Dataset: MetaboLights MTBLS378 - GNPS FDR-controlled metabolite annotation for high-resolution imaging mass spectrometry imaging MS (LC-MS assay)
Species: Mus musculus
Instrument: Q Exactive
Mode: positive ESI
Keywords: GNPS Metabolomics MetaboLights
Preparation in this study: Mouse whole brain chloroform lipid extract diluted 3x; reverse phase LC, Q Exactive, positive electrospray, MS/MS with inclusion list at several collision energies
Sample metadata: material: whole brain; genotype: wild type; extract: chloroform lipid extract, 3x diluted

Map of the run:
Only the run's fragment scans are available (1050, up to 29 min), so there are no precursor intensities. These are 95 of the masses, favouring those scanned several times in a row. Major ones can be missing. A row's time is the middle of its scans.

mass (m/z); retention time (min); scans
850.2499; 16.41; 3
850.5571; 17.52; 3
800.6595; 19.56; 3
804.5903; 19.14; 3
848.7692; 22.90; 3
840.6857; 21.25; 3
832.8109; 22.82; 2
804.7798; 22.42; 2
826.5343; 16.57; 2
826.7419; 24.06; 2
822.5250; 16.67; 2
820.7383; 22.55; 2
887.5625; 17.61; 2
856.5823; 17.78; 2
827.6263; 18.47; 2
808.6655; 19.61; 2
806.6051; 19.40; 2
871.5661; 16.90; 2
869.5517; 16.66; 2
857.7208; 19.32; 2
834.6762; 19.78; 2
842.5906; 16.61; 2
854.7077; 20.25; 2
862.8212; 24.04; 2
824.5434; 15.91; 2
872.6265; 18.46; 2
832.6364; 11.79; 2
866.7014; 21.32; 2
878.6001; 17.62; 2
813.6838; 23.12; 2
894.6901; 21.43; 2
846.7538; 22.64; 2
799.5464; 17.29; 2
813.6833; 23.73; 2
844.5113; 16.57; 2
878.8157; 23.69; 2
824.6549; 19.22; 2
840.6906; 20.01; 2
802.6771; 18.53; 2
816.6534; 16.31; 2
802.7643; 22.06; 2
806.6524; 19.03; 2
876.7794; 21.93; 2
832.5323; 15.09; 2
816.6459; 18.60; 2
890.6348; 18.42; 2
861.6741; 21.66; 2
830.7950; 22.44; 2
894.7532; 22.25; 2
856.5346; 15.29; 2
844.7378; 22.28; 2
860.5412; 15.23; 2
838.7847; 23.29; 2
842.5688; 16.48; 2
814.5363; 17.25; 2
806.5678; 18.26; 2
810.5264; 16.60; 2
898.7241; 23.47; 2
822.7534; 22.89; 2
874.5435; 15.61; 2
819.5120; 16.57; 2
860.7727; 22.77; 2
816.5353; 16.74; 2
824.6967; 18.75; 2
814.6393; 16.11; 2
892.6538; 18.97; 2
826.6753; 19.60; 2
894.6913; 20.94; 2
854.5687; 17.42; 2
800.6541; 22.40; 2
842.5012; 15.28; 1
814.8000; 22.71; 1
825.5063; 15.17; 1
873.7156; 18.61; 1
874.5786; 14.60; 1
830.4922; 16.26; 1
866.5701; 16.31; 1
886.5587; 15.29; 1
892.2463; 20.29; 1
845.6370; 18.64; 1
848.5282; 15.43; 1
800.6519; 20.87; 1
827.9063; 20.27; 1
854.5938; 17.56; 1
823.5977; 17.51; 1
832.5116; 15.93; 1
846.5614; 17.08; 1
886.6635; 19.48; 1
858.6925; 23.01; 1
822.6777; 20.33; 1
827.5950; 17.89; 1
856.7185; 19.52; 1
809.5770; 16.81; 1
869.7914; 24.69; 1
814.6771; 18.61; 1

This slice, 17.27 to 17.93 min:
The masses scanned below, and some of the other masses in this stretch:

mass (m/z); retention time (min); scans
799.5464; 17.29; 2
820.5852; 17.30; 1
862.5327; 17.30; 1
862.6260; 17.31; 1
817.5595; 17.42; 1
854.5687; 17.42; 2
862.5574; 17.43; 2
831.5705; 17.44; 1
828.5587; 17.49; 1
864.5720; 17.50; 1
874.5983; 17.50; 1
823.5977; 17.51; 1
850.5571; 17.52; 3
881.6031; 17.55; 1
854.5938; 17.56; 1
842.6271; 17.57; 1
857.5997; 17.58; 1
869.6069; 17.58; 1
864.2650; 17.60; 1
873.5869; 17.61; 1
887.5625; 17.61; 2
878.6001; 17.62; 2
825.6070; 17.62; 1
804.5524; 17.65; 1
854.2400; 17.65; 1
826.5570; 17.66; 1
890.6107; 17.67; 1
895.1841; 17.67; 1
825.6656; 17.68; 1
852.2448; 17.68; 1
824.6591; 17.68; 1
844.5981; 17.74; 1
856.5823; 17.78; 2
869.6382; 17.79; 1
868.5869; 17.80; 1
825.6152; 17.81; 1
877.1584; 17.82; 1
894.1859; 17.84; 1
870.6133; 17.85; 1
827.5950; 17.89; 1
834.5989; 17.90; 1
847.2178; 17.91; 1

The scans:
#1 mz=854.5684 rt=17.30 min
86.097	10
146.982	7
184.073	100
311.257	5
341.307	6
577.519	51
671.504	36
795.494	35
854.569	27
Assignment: Tentative composition C48H82NNaO8P+. This ion alone may not settle the call. Estimated probability 0.72.
Peak assignments:
  86.097 C5H12N+
  146.982 C2H5NaO4P+
  311.257 C19H35O3+
  577.519 C37H69O4+
  671.504 C45H67O4+
  795.494 C45H73NaO8P+ (loss of C3H9N)
  854.569 C48H82NNaO8P+ (precursor)

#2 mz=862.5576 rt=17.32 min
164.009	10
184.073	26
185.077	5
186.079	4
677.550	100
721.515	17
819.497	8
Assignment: [M+H]+ of PS 42:7, C48H80NO10P (rule-based lipid annotation). Only the total of carbons and double bonds is known.
Peak assignments:
  677.550 C45H73O4+
  721.515 C42H74O7P+

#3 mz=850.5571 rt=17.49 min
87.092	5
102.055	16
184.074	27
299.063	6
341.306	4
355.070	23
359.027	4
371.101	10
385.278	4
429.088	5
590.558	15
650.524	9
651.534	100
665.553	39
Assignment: phosphatidylserine; PS 41:6; C47H80NO10P; [M+H]+. Only the total of carbons and double bonds is known.
Peak assignments:
  102.055 C4H8NO2+
  371.101 C19H17NO7+•
  651.534 C43H71O4+

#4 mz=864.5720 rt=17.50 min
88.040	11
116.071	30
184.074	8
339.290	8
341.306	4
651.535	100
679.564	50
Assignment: PS 42:6, C48H82NO10P, [M+H]+; phosphatidylserine by its class-specific fragments. Sum composition; the individual chains are not resolved.
Peak assignments:
  88.040 C3H6NO2+
  116.071 C5H10NO2+
  651.535 C43H71O4+

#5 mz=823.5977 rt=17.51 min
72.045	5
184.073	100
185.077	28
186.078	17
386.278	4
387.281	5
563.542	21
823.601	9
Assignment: Likely the lipid PC 38:6 (C46H80NO8P, [M+NH4]+). Estimated probability 0.80.

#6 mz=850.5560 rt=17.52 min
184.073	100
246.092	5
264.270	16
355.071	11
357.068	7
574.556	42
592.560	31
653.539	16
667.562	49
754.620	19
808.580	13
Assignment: Tentative composition C47H81NO10P+. A better scan would help confirm this. Estimated probability 0.68.
Peak assignments:
  357.068 C22H14O3P+
  574.556 C38H72NO2+

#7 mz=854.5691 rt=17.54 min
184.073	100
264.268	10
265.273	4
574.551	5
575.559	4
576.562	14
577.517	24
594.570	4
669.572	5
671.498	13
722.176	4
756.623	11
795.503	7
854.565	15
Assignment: Fragments are those of a phosphatidylcholine. Mass fits PC 42:10, C50H80NO8P, as [M+H]+. Sum composition; the individual chains are not resolved.
Peak assignments:
  264.268 C18H34N+
  577.517 C37H69O4+
  854.565 C50H81NO8P+ (precursor)

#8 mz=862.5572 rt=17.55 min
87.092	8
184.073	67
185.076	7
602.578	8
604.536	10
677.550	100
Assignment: [M+H]+ of PS 42:7, C48H80NO10P (rule-based lipid annotation).
Peak assignments:
  677.550 C45H73O4+

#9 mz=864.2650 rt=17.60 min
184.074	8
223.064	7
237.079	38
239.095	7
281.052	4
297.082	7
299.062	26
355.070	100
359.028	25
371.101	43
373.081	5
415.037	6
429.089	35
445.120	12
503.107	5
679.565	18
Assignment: Likely siloxane background ion. Estimated probability 0.95.

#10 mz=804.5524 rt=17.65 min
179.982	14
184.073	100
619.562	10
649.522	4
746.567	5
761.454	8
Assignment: Level 3: PC 38:7 | C46H78NO8P | [M+H]+. Sum composition; the individual chains are not resolved.

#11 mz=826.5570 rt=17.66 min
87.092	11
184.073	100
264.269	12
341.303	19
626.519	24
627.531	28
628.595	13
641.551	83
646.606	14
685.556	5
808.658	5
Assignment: Fragments are those of a phosphatidylserine. Mass fits PS 39:4, C45H80NO10P, as [M+H]+. Sum composition; the individual chains are not resolved.
Peak assignments:
  264.269 C18H34N+
  641.551 C42H73O4+

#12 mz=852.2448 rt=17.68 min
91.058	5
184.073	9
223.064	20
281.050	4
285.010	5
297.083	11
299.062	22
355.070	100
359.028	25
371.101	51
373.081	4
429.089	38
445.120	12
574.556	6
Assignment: Likely siloxane background ion. Estimated probability 0.95.

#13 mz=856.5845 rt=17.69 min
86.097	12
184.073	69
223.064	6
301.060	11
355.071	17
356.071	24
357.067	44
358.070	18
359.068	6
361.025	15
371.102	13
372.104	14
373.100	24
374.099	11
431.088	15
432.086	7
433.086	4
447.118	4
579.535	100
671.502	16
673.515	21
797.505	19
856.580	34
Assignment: PC 42:9, C50H82NO8P, [M+H]+; phosphatidylcholine by its class-specific fragments. Only the total of carbons and double bonds is known.
Peak assignments:
  86.097 C5H12N+
  357.067 C22H14O3P+
  359.068 C18H16O6P+
  374.099 C15H21NO8P+
  431.088 C21H20O8P+
  579.535 C37H71O4+
  673.515 C38H74O7P+
  856.580 C50H83NO8P+ (precursor)

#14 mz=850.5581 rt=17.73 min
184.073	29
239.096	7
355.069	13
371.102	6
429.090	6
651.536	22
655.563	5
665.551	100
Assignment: PS 41:6, C47H80NO10P, [M+H]+; phosphatidylserine by its class-specific fragments.
Peak assignments:
  355.069 C18H13NO7+•
  655.563 C43H75O4+
  665.551 C44H73O4+

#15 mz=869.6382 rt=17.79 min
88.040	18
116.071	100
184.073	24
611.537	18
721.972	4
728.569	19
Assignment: Likely the lipid PC 40:5;O (C48H86NO9P, [M+NH4]+). Estimated probability 0.71.
Peak assignments:
  88.040 C3H6NO2+
  116.071 C5H10NO2+
  611.537 C41H71O3+

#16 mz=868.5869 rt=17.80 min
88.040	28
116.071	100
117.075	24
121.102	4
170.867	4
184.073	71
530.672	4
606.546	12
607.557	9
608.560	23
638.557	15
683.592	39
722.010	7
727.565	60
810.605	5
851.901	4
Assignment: The ion is best explained as C51H83NO8P+.
Peak assignments:
  88.040 C3H6NO2+
  116.071 C5H10NO2+
  121.102 C9H13+
  606.546 C38H72NO4+
  608.560 C38H74NO4+
  727.565 C49H75O4+

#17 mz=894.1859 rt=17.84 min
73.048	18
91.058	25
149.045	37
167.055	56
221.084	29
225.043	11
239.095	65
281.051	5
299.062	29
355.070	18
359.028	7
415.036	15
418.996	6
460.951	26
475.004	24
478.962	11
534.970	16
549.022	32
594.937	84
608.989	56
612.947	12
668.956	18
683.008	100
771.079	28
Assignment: Likely siloxane background ion. Estimated probability 0.95.

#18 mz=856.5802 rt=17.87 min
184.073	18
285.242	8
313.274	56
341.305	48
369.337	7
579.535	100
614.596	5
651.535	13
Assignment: Likely the lipid PC 40:6 (C48H84NO8P, [M+Na]+). This ion alone may not settle the call. Estimated probability 0.85.
Peak assignments:
  285.242 C17H33O3+
  313.274 C19H37O3+
  341.305 C21H41O3+
  579.535 C37H71O4+
  651.535 C43H71O4+

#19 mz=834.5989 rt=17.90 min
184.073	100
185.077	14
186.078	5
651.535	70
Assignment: [M+H]+ of PC 40:6, C48H84NO8P (rule-based lipid annotation). Only the total of carbons and double bonds is known.
Peak assignments:
  651.535 C43H71O4+

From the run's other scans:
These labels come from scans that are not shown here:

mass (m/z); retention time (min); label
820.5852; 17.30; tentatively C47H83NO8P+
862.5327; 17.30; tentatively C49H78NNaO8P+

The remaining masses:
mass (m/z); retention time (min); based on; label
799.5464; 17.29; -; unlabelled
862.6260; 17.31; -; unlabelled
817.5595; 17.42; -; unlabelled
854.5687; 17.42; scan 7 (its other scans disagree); PC 42:10, C50H80NO8P [M+H]+
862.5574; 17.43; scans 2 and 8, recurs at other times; PS 42:7, C48H80NO10P [M+H]+ (perhaps background, or a peak's tail)
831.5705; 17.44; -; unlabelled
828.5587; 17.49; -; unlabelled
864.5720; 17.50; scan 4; PS 42:6, C48H82NO10P [M+H]+
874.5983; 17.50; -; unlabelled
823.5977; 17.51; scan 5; likely PC 38:6, C46H80NO8P [M+NH4]+
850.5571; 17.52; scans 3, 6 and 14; PS 41:6, C47H80NO10P [M+H]+
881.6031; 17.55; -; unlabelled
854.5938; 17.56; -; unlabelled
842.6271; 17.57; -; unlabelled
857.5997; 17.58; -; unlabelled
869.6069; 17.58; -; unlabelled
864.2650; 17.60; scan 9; probably a siloxane background ion
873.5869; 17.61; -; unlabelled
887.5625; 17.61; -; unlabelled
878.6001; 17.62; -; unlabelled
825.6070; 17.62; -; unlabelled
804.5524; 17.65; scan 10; PC 38:7, C46H78NO8P [M+H]+
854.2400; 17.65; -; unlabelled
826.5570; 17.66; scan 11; PS 39:4, C45H80NO10P [M+H]+
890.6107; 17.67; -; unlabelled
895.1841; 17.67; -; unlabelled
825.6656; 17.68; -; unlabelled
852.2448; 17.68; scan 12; probably a siloxane background ion
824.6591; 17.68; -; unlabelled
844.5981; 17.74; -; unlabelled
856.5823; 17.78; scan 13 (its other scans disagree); PC 42:9, C50H82NO8P [M+H]+
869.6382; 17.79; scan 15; likely PC 40:5;O, C48H86NO9P [M+NH4]+
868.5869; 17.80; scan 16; C51H83NO8P+
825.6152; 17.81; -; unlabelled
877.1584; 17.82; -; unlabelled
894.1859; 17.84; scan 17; probably a siloxane background ion
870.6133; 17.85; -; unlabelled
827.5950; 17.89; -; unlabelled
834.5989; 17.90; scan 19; PC 40:6, C48H84NO8P [M+H]+
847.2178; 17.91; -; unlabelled